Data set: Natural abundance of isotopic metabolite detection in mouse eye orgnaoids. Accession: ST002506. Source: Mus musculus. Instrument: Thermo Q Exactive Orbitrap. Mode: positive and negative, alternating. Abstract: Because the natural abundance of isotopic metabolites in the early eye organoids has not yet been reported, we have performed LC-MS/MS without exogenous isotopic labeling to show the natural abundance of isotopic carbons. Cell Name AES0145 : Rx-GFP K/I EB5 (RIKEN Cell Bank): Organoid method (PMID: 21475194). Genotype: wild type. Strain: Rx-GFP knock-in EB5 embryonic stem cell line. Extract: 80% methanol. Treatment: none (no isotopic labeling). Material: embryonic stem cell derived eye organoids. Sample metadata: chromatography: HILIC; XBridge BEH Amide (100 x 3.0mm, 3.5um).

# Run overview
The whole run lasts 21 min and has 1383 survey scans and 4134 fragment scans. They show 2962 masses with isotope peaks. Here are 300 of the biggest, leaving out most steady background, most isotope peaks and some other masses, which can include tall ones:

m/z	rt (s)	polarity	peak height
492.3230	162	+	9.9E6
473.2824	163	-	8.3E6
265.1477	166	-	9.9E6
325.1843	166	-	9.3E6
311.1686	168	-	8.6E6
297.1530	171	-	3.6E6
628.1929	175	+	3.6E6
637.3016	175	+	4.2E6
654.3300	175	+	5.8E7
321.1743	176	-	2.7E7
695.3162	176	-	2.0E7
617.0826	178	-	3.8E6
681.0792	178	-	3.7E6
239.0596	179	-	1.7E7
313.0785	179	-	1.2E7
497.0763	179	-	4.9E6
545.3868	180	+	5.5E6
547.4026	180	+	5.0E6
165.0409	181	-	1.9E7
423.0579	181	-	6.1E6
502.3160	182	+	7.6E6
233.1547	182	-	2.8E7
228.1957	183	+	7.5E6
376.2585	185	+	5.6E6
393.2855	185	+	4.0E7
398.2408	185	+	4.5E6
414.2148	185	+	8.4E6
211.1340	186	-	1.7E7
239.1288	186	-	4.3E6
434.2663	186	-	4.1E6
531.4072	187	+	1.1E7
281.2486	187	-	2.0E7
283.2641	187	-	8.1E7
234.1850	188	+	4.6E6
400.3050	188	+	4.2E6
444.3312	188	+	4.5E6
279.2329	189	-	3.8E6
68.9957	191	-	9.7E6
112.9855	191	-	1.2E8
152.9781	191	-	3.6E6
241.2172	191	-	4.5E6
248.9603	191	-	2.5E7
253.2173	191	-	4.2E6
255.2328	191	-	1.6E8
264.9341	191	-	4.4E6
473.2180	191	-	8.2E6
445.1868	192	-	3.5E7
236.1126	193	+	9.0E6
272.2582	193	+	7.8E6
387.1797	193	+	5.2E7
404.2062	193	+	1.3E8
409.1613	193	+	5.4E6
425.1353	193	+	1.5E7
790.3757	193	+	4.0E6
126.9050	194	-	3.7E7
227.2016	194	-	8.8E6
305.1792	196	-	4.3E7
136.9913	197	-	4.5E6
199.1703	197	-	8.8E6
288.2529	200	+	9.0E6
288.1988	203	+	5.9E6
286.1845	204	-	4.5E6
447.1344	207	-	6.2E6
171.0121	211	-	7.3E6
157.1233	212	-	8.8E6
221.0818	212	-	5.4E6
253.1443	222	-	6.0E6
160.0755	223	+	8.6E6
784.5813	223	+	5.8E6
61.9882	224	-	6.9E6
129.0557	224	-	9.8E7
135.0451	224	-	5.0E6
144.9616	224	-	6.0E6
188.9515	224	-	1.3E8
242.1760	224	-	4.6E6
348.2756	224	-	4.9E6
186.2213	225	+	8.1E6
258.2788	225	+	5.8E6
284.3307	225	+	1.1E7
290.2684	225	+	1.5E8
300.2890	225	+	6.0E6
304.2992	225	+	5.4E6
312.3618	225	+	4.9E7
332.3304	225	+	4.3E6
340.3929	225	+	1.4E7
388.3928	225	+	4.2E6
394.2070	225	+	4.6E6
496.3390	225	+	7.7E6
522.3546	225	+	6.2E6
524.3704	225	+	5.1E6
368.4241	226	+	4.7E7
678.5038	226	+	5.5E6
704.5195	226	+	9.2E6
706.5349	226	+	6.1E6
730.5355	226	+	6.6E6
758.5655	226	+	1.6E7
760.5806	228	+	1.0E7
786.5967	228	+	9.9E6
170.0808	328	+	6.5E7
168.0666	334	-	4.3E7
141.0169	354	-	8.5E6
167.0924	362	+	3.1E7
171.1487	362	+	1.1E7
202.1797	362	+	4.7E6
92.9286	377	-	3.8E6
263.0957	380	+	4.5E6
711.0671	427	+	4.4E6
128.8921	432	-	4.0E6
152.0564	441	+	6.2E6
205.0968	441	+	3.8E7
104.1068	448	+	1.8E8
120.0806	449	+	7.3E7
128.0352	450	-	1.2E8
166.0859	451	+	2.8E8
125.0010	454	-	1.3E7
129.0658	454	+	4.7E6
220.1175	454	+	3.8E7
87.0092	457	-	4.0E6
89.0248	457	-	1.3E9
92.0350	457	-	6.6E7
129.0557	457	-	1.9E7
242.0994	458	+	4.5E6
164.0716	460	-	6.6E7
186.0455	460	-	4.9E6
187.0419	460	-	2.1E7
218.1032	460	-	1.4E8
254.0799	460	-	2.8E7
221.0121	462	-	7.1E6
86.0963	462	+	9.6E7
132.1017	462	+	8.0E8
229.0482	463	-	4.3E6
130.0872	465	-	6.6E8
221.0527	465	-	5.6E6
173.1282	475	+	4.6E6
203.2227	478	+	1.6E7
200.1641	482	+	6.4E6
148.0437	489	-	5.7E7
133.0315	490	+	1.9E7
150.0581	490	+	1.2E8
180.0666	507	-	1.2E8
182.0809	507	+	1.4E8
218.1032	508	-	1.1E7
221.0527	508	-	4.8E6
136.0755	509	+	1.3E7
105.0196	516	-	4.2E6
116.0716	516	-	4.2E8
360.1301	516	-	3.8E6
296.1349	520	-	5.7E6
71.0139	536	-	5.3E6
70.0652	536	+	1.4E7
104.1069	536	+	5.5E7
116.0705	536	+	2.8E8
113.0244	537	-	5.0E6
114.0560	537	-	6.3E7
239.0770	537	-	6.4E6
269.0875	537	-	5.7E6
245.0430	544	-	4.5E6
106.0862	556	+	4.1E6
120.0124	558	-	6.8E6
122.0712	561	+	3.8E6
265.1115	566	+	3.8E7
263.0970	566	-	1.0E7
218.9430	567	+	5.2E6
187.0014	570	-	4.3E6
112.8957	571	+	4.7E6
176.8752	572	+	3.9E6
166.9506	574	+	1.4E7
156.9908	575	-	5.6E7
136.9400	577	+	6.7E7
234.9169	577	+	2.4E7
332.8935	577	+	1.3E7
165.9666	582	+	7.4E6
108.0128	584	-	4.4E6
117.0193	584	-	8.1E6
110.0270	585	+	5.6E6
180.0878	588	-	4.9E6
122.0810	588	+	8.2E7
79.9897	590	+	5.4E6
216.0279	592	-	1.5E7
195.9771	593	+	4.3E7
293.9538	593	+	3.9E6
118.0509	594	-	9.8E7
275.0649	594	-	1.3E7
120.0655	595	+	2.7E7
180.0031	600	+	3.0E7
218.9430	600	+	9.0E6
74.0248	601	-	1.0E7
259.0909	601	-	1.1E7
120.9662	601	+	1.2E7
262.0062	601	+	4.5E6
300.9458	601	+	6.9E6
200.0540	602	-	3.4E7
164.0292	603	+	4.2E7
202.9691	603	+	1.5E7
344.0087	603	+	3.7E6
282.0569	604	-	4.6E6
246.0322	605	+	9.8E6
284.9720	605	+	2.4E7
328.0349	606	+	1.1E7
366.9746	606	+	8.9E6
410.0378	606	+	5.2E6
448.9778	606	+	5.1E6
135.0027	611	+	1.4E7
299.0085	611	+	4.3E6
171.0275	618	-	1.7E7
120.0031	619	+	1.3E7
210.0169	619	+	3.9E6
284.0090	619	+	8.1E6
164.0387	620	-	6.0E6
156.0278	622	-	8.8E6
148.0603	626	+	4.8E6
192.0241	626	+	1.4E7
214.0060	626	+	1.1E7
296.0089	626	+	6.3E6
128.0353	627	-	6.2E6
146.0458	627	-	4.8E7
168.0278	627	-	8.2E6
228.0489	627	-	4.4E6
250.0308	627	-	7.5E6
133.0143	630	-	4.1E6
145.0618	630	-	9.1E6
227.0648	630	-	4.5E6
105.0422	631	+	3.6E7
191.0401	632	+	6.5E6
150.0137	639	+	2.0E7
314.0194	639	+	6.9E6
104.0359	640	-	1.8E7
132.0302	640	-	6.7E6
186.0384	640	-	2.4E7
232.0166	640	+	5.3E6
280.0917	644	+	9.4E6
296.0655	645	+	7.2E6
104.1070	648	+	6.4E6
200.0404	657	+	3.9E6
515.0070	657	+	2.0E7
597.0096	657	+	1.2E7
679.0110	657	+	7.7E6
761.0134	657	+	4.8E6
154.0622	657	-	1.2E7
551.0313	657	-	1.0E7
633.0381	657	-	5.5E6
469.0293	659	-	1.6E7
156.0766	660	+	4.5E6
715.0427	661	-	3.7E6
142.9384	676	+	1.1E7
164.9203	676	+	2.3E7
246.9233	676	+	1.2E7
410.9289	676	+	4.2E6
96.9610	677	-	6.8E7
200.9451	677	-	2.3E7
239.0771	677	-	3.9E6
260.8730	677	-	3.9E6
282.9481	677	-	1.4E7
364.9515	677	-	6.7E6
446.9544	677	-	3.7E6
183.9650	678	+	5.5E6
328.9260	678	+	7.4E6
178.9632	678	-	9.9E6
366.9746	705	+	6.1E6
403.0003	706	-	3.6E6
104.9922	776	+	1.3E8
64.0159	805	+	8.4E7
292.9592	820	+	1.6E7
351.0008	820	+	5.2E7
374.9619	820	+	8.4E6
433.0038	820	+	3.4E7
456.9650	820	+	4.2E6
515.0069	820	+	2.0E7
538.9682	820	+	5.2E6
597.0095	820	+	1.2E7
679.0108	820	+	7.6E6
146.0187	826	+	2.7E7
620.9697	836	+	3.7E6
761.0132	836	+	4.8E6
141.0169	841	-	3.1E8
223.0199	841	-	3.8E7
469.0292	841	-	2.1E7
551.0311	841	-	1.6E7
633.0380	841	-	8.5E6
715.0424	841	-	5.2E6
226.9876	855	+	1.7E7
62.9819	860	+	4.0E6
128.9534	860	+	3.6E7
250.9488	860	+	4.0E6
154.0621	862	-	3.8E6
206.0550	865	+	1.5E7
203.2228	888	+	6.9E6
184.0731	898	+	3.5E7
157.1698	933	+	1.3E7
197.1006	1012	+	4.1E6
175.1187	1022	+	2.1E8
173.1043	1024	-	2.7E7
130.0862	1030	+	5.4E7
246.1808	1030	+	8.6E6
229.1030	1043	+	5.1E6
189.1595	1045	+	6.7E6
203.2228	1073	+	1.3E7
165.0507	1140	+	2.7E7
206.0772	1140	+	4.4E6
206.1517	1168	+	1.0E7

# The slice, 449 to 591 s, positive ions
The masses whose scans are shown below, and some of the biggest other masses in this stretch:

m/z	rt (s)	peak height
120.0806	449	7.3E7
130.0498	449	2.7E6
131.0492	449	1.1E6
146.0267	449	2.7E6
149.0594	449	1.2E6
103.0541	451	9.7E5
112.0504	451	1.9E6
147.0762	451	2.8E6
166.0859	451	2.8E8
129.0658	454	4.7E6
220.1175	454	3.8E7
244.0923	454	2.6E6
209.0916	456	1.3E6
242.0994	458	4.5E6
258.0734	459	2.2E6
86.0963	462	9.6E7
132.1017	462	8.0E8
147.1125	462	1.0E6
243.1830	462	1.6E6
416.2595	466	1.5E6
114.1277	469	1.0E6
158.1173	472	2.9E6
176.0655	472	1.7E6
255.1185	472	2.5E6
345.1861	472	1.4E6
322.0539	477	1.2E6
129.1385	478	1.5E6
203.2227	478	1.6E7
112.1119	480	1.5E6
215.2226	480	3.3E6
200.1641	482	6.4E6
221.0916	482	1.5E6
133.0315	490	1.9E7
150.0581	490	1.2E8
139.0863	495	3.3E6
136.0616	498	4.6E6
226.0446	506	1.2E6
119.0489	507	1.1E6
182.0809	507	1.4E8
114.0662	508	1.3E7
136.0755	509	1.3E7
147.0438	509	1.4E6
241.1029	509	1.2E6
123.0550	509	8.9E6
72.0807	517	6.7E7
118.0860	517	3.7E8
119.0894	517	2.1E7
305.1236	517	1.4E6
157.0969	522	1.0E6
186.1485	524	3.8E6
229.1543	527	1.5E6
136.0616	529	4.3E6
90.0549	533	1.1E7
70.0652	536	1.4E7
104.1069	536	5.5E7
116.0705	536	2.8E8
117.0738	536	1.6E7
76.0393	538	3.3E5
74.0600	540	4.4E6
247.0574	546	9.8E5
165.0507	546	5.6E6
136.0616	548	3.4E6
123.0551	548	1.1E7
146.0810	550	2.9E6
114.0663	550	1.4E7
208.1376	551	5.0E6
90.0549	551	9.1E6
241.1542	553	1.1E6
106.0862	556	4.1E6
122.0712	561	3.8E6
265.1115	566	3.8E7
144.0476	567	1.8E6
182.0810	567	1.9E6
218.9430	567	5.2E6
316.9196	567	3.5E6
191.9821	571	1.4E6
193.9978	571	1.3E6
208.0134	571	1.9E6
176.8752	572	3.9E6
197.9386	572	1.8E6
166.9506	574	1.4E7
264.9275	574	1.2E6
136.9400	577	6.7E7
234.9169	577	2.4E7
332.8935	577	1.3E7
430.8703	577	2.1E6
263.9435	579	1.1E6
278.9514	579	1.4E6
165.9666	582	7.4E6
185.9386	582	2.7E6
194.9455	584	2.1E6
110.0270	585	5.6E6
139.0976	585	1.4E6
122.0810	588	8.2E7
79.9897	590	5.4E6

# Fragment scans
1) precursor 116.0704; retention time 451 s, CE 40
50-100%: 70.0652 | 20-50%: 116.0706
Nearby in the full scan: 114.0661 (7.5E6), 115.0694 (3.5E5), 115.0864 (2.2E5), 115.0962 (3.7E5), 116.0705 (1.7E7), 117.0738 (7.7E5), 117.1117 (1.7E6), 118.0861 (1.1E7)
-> Ion C5H10NO2+, likely [M+H]+ of C5H9NO2; structure open. This scan alone may not settle the call.
Annotated peaks: 70.0652 = C4H8N+ (CH2O2 lost) | 116.0706 = C5H10NO2+ (precursor)

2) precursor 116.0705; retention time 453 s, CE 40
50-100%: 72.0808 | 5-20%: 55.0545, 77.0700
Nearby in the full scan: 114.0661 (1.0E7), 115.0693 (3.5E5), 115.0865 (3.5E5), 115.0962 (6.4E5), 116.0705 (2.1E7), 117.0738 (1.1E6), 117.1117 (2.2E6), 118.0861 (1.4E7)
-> Ion C5H10NO2+, likely [M+H]+ of C5H9NO2; structure open.
Annotated peaks: 55.0545 = C4H7+ (CH3NO2 lost) | 72.0808 = C4H10N+ (CO2 lost)

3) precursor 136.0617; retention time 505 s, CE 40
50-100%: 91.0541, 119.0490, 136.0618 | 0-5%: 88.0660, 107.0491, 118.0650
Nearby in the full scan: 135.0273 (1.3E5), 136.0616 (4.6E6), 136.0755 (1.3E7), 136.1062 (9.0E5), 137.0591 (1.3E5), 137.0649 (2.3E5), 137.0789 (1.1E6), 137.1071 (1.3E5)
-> The ion is C5H6N5+. Much of the strong signal is not assigned to this ion. The spectrum may be mixed.

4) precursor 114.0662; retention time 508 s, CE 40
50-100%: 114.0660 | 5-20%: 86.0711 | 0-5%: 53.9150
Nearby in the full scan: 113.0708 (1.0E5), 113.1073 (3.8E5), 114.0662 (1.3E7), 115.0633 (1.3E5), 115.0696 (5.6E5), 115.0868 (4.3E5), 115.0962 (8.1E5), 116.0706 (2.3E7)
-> Ion C4H8N3O+, likely [M+H]+ of C4H7N3O; structure open. This scan alone may not settle the call.
Annotated peaks: 86.0711 = C3H8N3+ (CO lost) | 114.0660 = C4H8N3O+ (precursor)
Candidates for C4H7N3O [M+H]+, with the chance of each: Creatinine, CN1CC(=O)NC1=N, p=0.10 | none of these, p=0.90

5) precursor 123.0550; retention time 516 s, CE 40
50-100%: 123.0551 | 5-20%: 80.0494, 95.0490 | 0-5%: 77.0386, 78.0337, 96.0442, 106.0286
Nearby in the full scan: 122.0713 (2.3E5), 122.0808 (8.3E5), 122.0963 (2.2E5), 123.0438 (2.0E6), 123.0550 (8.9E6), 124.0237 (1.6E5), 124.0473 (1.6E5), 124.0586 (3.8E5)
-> Nicotinamide, NC(=O)c1cccnc1; C6H6N2O, [M+H]+. No standard was run. Class: Pyridines and derivatives.
Annotated peaks: 78.0337 = C5H4N+ (CH3NO lost) | 80.0494 = C5H6N+ (HNCO lost) | 96.0442 = C5H6NO+ (HCN lost) | 106.0286 = C6H4NO+ (NH3 lost) | 123.0551 = C6H7N2O+ (precursor)
Candidates for C6H6N2O [M+H]+, with the chance of each: Nicotinamide, NC(=O)c1cccnc1, p=0.93 | none of these, p=0.07

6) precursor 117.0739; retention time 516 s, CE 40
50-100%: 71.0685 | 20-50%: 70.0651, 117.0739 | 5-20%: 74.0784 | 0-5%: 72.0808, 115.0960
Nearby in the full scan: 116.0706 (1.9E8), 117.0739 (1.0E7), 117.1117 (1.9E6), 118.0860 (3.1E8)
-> The ion is C5H10NO2+. The selected precursor is its M+1 isotope peak.

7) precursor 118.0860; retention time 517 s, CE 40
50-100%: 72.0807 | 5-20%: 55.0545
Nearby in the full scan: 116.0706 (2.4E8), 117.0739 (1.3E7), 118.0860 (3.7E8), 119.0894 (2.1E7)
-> The ion is C5H12NO2+. Class: Carboxylic acids and derivatives.
Annotated peaks: 55.0545 = C4H7+ (CH5NO2 lost) | 72.0807 = C4H10N+ (CH2O2 lost)

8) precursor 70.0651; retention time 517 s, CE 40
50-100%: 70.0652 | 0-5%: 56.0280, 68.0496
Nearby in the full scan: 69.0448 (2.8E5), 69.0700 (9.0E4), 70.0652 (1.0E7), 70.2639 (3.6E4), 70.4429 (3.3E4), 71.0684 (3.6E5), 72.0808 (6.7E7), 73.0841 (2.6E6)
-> This mass peaks at the same time as that of scan 1, which has this ion among its fragments, so it may be a piece formed before the scan. From this scan alone: The ion is C4H8N+. This scan alone may not settle the call.

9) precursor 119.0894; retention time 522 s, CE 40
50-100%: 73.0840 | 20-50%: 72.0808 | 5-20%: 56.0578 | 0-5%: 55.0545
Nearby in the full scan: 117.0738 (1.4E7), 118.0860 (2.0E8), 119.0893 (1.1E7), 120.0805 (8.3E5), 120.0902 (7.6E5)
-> The ion is C5H12NO2+. The selected precursor is its M+1 isotope peak.

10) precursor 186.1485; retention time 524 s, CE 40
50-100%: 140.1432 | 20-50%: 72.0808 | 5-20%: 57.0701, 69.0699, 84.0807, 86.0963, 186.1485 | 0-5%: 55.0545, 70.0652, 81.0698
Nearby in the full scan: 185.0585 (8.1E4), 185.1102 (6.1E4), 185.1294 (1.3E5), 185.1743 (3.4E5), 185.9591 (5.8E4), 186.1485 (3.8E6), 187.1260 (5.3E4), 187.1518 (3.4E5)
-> Ion C10H20NO2+, likely [M+H]+ of C10H19NO2; structure open. Class: Carboxylic acids and derivatives.
Annotated peaks: 55.0545 = C4H7+ | 57.0701 = C4H9+ | 69.0699 = C5H9+ | 72.0808 = C4H10N+ | 84.0807 = C5H10N+ | 86.0963 = C5H12N+ | 140.1432 = C9H18N+ (CH2O2 lost) | 186.1485 = C10H20NO2+ (precursor)

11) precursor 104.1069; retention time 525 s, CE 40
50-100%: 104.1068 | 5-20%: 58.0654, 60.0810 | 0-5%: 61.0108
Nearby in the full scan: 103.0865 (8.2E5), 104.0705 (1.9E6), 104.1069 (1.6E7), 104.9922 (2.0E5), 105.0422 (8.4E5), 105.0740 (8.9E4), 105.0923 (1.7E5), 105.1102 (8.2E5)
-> The ion is C5H14NO+.
Annotated peaks: 58.0654 = C3H8N+ (C2H6O lost) | 60.0810 = C3H10N+ (C2H4O lost) | 104.1068 = C5H14NO+ (precursor)

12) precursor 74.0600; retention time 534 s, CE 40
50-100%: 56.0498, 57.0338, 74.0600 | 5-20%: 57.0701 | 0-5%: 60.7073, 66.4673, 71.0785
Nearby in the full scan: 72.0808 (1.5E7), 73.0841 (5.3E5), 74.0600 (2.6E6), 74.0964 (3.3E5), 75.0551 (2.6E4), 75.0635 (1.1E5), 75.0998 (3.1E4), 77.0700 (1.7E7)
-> Ion C3H8NO+, likely [M+H]+ of C3H7NO; structure open.
Annotated peaks: 56.0498 = C3H6N+ (H2O lost) | 57.0338 = C3H5O+ (NH3 lost) | 74.0600 = C3H8NO+ (precursor)
Candidates for C3H7NO [M+H]+, with the chance of each: Aminoacetone, CC(=O)CN, p=0.32 | none of these, p=0.68

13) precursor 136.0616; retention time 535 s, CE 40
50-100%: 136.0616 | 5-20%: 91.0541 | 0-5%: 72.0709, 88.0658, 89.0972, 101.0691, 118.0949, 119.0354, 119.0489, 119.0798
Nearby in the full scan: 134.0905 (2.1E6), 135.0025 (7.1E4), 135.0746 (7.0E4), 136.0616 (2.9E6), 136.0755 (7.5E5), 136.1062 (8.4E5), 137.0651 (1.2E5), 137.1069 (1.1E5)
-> Best ion formula, uncertain: C5H6N5+. The call may need more than this one scan.

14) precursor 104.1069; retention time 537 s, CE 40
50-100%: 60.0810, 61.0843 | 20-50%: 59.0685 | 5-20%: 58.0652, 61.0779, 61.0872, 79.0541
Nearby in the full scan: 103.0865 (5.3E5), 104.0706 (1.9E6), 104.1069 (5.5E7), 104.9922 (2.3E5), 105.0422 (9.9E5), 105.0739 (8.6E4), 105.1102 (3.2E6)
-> The ion is C5H14NO+. Much of the strong signal is not assigned to this ion.

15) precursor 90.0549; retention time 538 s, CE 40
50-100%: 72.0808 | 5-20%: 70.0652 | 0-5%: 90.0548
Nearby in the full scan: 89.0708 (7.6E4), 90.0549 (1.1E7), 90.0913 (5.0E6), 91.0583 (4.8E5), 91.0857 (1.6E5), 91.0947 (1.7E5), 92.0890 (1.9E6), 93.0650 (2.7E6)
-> The ion is C3H8NO2+. Much of the strong signal is not assigned to this ion.

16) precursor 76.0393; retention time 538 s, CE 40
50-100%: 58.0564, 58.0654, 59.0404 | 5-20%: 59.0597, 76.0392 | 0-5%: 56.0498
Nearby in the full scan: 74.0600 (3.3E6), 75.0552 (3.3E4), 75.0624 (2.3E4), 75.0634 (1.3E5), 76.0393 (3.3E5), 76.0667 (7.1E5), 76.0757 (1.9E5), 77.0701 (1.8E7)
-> The ion is C2H6NO2+. Much of the strong signal is not assigned to this ion. The spectrum may be mixed.

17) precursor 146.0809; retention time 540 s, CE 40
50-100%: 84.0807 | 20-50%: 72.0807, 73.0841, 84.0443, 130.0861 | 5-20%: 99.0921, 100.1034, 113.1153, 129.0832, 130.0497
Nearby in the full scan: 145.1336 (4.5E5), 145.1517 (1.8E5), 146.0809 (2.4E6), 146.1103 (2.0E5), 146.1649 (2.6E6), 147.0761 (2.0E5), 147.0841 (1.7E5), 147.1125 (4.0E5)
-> Ion C6H12NO3+, likely [M+H]+ of C6H11NO3; structure open. The spectrum may be mixed.
Annotated peaks: 72.0807 = C4H10N+ (C2H2O3 lost) | 84.0443 = C4H6NO+ (C2H6O2 lost) | 84.0807 = C5H10N+ (CH2O3 lost) | 130.0497 = C5H8NO3+ (CH4 lost)

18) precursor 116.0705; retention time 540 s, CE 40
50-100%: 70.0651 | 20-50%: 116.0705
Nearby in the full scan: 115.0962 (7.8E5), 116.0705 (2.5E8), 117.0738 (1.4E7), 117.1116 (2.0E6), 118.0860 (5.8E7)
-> Ion C5H10NO2+, likely [M+H]+ of C5H9NO2; structure open. This scan alone may not settle the call.
Annotated peaks: 70.0651 = C4H8N+ (CH2O2 lost) | 116.0705 = C5H10NO2+ (precursor)
Candidates for C5H9NO2 [M+H]+, with the chance of each: 2-(prop-1-enylamino)acetic acid, CC=CNCC(=O)O, p=0.35 | 2-(prop-1-en-2-ylamino)acetic acid, C=C(C)NCC(=O)O, p=0.12 | 2,2-dimethyl-1,3-oxazolidin-5-one, CC1(C)NCC(=O)O1, p=0.04 | prop-2-enyl 2-aminoacetate, C=CCOC(=O)CN, p=0.03 | none of these, p=0.46

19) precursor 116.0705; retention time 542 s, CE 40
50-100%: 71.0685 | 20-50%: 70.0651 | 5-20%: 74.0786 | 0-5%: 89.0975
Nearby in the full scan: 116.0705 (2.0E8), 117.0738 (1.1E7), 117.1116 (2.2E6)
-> Ion C5H10NO2+, likely [M+H]+ of C5H9NO2; structure open. Much of the strong signal is not assigned to this ion.

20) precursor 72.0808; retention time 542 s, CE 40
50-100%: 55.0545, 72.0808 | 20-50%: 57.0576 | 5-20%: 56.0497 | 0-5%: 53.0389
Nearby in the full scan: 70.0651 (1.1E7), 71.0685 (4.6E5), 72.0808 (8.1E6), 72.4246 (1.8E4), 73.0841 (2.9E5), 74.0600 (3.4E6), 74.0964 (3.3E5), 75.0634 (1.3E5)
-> This mass peaks at the same time as that of scan 7, which has this ion among its fragments, so it may be a piece formed before the scan. Going by this scan only: The ion is C4H10N+.
Annotated peaks: 55.0545 = C4H7+ (NH3 lost) | 56.0497 = C3H6N+ (CH4 lost) | 72.0808 = C4H10N+ (precursor)

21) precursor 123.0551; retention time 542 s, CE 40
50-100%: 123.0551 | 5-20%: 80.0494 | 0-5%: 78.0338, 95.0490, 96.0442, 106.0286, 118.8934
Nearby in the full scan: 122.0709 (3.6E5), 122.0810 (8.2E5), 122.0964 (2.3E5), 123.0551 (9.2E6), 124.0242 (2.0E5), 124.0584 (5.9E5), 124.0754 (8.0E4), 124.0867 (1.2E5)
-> [M+H]+ of C6H6N2O; best candidate, uncertain: Nicotinamide, NC(=O)c1cccnc1. Class: Pyridines and derivatives.
Annotated peaks: 78.0338 = C5H4N+ (CH3NO lost) | 80.0494 = C5H6N+ (HNCO lost) | 96.0442 = C5H6NO+ (HCN lost) | 106.0286 = C6H4NO+ (NH3 lost) | 123.0551 = C6H7N2O+ (precursor)
Candidates for C6H6N2O [M+H]+, with the chance of each: Nicotinamide, NC(=O)c1cccnc1, p=0.61 | none of these, p=0.39

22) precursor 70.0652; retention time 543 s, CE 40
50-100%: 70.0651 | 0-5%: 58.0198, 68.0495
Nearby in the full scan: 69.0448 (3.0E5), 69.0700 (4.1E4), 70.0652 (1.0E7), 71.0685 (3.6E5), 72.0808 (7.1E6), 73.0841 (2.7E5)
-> This mass peaks at the same time as that of scan 1, whose fragments include this mass, so it may be a piece broken off in the ion source. Without that clue: Best ion formula, uncertain: C4H8N+.

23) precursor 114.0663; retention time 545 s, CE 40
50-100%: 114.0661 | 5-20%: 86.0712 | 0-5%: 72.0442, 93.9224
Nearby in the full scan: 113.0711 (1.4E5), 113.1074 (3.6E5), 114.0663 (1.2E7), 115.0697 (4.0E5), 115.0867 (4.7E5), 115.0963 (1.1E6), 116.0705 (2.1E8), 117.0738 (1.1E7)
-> Ion C4H8N3O+, likely [M+H]+ of C4H7N3O; structure open.
Annotated peaks: 72.0442 = C3H6NO+ (CH2N2 lost) | 86.0712 = C3H8N3+ (CO lost) | 114.0661 = C4H8N3O+ (precursor)
Candidates for C4H7N3O [M+H]+, with the chance of each: Creatinine, CN1CC(=O)NC1=N, p=0.27 | none of these, p=0.73

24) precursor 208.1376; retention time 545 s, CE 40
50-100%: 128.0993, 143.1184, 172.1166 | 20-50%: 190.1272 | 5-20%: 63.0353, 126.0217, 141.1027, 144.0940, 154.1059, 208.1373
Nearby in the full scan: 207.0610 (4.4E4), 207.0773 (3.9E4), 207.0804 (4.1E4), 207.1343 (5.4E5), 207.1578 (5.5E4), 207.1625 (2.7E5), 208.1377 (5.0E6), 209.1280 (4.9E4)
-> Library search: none. No confident formula. Losses from the precursor: H2O to 190.1272, 2 H2O to 172.1166, 3 H2O to 154.1059.

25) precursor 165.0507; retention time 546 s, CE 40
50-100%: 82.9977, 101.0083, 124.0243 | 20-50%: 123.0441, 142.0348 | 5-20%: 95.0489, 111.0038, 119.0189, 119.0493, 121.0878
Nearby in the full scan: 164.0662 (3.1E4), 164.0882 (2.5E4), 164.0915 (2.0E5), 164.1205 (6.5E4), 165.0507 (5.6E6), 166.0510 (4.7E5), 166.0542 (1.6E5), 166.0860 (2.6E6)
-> Probably not a sample metabolite as such: magnesium adduct ion, MgC6H9N2O2+.

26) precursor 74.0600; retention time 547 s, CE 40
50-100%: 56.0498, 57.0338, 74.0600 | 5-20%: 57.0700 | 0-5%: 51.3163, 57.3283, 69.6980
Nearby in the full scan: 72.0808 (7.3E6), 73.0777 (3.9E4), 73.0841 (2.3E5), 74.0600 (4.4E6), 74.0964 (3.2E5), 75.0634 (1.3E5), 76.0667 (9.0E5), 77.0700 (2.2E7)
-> Ion C3H8NO+, likely [M+H]+ of C3H7NO; structure open.
Annotated peaks: 56.0498 = C3H6N+ (H2O lost) | 57.0338 = C3H5O+ (NH3 lost) | 74.0600 = C3H8NO+ (precursor)
Candidates for C3H7NO [M+H]+, with the chance of each: Aminoacetone, CC(=O)CN, p=0.32 | none of these, p=0.68

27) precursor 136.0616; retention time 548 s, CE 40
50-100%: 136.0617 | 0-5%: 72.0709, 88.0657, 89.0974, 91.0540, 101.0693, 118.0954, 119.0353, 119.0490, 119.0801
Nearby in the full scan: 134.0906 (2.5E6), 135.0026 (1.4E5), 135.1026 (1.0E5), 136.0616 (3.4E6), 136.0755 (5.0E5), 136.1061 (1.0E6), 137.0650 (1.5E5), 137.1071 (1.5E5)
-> Best ion formula, uncertain: C5H6N5+. The call may need more than this one scan.

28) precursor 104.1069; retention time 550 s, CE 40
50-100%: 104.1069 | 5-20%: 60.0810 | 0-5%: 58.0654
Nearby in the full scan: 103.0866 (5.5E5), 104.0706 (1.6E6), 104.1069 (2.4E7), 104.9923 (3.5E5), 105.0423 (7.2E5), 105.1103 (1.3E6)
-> [M]+ of C5H14NO; best candidate, uncertain: Choline, C[N+](C)(C)CCO.
Annotated peaks: 58.0654 = C3H8N+ (C2H6O lost) | 60.0810 = C3H10N+ (C2H4O lost) | 104.1069 = C5H14NO+ (precursor)
Candidates for C5H14NO [M]+, with the chance of each: Choline, C[N+](C)(C)CCO, p=0.57 | none of these, p=0.43

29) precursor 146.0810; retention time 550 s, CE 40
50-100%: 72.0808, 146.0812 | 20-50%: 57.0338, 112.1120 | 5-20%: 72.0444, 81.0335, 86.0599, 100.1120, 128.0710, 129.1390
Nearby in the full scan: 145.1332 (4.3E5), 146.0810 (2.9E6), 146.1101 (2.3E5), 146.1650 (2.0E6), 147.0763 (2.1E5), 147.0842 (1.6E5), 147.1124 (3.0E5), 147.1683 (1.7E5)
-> The ion is C6H12NO3+.
Annotated peaks: 57.0338 = C3H5O+ (C3H7NO2 lost) | 72.0444 = C3H6NO+ (C3H6O2 lost) | 72.0808 = C4H10N+ (C2H2O3 lost) | 81.0335 = C5H5O+ | 86.0599 = C4H8NO+ (C2H4O2 lost) | 128.0710 = C6H10NO2+ (H2O lost) | 146.0812 = C6H12NO3+ (precursor)

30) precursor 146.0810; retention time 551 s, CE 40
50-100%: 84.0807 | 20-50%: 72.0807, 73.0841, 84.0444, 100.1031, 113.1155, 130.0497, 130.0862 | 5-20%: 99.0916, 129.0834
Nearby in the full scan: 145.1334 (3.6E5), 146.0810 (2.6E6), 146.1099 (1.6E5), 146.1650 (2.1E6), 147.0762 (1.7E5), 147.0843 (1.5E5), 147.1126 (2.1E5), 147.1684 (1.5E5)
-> Ion C6H12NO3+, likely [M+H]+ of C6H11NO3; structure open. This scan alone may not settle the call. The spectrum may be mixed.
Annotated peaks: 72.0807 = C4H10N+ (C2H2O3 lost) | 84.0444 = C4H6NO+ (C2H6O2 lost) | 84.0807 = C5H10N+ (CH2O3 lost) | 130.0497 = C5H8NO3+ (CH4 lost)

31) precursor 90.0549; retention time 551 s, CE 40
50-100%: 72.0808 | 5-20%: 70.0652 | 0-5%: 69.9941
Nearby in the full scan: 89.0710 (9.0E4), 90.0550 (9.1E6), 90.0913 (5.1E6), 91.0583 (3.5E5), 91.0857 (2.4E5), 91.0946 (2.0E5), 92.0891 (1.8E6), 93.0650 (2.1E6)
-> The ion is C3H8NO2+. Much of the strong signal is not assigned to this ion.

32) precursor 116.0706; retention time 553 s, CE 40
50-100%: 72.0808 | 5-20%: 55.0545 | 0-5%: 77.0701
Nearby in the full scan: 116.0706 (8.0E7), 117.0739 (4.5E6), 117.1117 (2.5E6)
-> Ion C5H10NO2+, likely [M+H]+ of C5H9NO2; structure open.
Annotated peaks: 55.0545 = C4H7+ (CH3NO2 lost) | 72.0808 = C4H10N+ (CO2 lost)

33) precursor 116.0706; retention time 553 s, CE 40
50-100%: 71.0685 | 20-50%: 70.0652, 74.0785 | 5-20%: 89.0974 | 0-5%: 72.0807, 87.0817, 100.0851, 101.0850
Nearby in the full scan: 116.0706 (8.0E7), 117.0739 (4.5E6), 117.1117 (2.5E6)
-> Ion C5H10NO2+, likely [M+H]+ of C5H9NO2; structure open. Much of the strong signal is not assigned to this ion.

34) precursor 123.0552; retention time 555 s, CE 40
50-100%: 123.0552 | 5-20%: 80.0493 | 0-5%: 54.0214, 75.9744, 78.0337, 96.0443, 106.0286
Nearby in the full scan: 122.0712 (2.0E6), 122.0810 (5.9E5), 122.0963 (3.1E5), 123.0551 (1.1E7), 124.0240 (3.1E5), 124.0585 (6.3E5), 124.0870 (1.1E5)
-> [M+H]+ of C6H6N2O; best candidate, uncertain: Nicotinamide, NC(=O)c1cccnc1. Class: Pyridines and derivatives.
Annotated peaks: 78.0337 = C5H4N+ (CH3NO lost) | 80.0493 = C5H6N+ (HNCO lost) | 96.0443 = C5H6NO+ (HCN lost) | 106.0286 = C6H4NO+ (NH3 lost) | 123.0552 = C6H7N2O+ (precursor)
Candidates for C6H6N2O [M+H]+, with the chance of each: Nicotinamide, NC(=O)c1cccnc1, p=0.61 | none of these, p=0.39

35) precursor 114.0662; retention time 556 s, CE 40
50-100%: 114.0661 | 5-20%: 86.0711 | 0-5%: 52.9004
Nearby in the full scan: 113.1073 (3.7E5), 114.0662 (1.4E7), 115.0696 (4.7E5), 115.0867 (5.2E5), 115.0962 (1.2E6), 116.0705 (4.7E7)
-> Ion C4H8N3O+, likely [M+H]+ of C4H7N3O; structure open. This scan alone may not settle the call.
Annotated peaks: 86.0711 = C3H8N3+ (CO lost) | 114.0661 = C4H8N3O+ (precursor)
Candidates for C4H7N3O [M+H]+, with the chance of each: Creatinine, Cn1cc(O)nc1N, p=0.20 | none of these, p=0.80

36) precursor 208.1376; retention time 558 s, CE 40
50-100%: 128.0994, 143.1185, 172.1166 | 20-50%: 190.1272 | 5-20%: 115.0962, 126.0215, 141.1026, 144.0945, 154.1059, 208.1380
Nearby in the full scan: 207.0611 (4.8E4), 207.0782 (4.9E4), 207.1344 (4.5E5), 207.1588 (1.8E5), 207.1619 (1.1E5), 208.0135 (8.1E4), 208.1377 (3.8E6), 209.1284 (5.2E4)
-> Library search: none. No confident formula. Losses from the precursor: H2O to 190.1272, 2 H2O to 172.1166, 3 H2O to 154.1059.

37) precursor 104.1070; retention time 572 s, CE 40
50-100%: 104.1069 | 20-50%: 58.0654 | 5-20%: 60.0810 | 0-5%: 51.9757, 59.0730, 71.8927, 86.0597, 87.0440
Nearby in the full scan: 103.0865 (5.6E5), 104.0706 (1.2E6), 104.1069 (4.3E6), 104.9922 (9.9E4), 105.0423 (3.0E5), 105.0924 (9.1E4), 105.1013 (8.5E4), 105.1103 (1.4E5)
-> The ion is C5H14NO+. Class: Organonitrogen compounds.
Annotated peaks: 58.0654 = C3H8N+ (C2H6O lost) | 60.0810 = C3H10N+ (C2H4O lost) | 104.1069 = C5H14NO+ (precursor)

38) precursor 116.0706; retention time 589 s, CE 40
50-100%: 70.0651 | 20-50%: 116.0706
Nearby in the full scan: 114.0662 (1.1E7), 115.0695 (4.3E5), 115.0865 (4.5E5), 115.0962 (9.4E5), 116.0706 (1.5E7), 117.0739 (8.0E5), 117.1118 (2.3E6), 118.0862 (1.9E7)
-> Ion C5H10NO2+, likely [M+H]+ of C5H9NO2; structure open. This scan alone may not settle the call.
Annotated peaks: 70.0651 = C4H8N+ (CH2O2 lost) | 116.0706 = C5H10NO2+ (precursor)

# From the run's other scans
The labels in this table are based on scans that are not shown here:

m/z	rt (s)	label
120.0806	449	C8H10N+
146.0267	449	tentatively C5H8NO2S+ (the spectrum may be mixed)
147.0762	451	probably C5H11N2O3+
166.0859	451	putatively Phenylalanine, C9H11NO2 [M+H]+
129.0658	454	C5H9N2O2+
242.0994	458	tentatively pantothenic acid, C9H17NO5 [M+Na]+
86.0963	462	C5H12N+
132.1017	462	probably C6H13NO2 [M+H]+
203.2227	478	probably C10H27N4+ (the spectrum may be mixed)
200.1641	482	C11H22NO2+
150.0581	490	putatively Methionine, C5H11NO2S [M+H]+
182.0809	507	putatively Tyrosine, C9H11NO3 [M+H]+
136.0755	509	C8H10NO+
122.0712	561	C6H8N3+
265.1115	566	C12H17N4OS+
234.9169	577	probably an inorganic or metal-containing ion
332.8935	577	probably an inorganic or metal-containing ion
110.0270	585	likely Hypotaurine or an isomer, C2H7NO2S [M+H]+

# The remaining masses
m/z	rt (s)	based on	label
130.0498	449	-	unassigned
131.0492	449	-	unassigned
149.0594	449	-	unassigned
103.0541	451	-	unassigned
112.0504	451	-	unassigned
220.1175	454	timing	probably [M+H]+ of the molecule that gives 242.0994 (tentatively pantothenic acid)
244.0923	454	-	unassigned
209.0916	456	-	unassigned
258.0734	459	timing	probably [M+K]+ of the molecule that gives 242.0994 (tentatively pantothenic acid)
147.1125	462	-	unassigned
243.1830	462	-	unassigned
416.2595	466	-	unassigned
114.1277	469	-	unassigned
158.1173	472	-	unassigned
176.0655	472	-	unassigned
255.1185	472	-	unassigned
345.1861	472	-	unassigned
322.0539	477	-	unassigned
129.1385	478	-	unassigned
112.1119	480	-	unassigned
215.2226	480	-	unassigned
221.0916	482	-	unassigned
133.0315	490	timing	probably [M+H-NH3]+ of the molecule that gives 150.0581 (putatively Methionine)
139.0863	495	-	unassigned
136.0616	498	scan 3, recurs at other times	probably C5H6N5+ (the spectrum may be mixed) (perhaps background, or a peak's tail)
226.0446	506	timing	probably [M+2Na-H]+ of the molecule that gives 182.0809 (putatively Tyrosine)
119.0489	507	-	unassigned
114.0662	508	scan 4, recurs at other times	probably C4H7N3O [M+H]+ (perhaps background, or a peak's tail)
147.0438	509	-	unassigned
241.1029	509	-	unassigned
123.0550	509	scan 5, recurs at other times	Nicotinamide, C6H6N2O [M+H]+ (perhaps background, or a peak's tail)
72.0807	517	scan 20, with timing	C4H10N+, probably an in-source fragment of the molecule that gives 118.0860 (C5H12NO2+)
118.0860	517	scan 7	C5H12NO2+
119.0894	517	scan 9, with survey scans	probably an isotope peak of 118.0860
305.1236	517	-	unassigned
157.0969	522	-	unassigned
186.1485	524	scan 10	probably C10H19NO2 [M+H]+
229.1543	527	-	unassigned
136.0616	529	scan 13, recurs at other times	tentatively C5H6N5+ (perhaps background, or a peak's tail)
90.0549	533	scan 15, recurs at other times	probably C3H8NO2+ (the spectrum may be mixed) (perhaps background, or a peak's tail)
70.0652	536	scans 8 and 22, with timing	C4H8N+, probably an in-source fragment of the molecule that gives 116.0705 (C5H9NO2)
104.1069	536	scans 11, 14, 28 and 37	tentatively Choline, C5H14NO [M]+
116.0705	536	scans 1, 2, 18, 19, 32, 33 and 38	probably C5H9NO2 [M+H]+
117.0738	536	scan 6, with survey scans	probably an isotope peak of 116.0705
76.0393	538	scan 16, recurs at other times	probably C2H6NO2+ (the spectrum may be mixed) (perhaps background, or a peak's tail)
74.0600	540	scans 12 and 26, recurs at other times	probably C3H7NO [M+H]+ (perhaps background, or a peak's tail)
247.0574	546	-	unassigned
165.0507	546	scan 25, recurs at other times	probably a magnesium adduct ion (perhaps background, or a peak's tail)
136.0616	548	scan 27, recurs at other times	tentatively C5H6N5+ (perhaps background, or a peak's tail)
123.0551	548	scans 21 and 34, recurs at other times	tentatively Nicotinamide, C6H6N2O [M+H]+ (perhaps background, or a peak's tail)
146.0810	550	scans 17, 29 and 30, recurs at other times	probably C6H11NO3 [M+H]+ (the spectrum may be mixed) (perhaps background, or a peak's tail)
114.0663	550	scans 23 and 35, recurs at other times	probably C4H7N3O [M+H]+ (perhaps background, or a peak's tail)
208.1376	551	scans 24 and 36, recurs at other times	unassigned (perhaps background, or a peak's tail)
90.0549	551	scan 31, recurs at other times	probably C3H8NO2+ (the spectrum may be mixed) (perhaps background, or a peak's tail)
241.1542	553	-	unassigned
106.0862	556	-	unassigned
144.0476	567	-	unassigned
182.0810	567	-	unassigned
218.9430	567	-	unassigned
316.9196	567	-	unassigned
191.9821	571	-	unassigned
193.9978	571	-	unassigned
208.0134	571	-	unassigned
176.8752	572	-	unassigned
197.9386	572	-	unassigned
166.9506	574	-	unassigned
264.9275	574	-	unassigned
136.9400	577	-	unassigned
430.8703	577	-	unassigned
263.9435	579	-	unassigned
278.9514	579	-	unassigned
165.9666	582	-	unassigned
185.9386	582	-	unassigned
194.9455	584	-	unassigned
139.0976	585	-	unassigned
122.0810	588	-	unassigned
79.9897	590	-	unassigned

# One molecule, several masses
- At 458 s, 3 masses probably come from one molecule, tentatively pantothenic acid (C9H17NO5): 242.0994 [M+Na]+, 220.1175 [M+H]+ and 258.0734 [M+K]+.
- At 490 s, 2 masses probably come from one molecule, putatively Methionine (C5H11NO2S): 150.0581 [M+H]+ and 133.0315 [M+H-NH3]+.
- At 507 s, 2 masses probably come from one molecule, putatively Tyrosine (C9H11NO3): 182.0809 [M+H]+ and 226.0446 [M+2Na-H]+.
- At 536 s, 2 masses probably come from one molecule, C5H9NO2: 116.0705 [M+H]+ and 70.0652 fragment.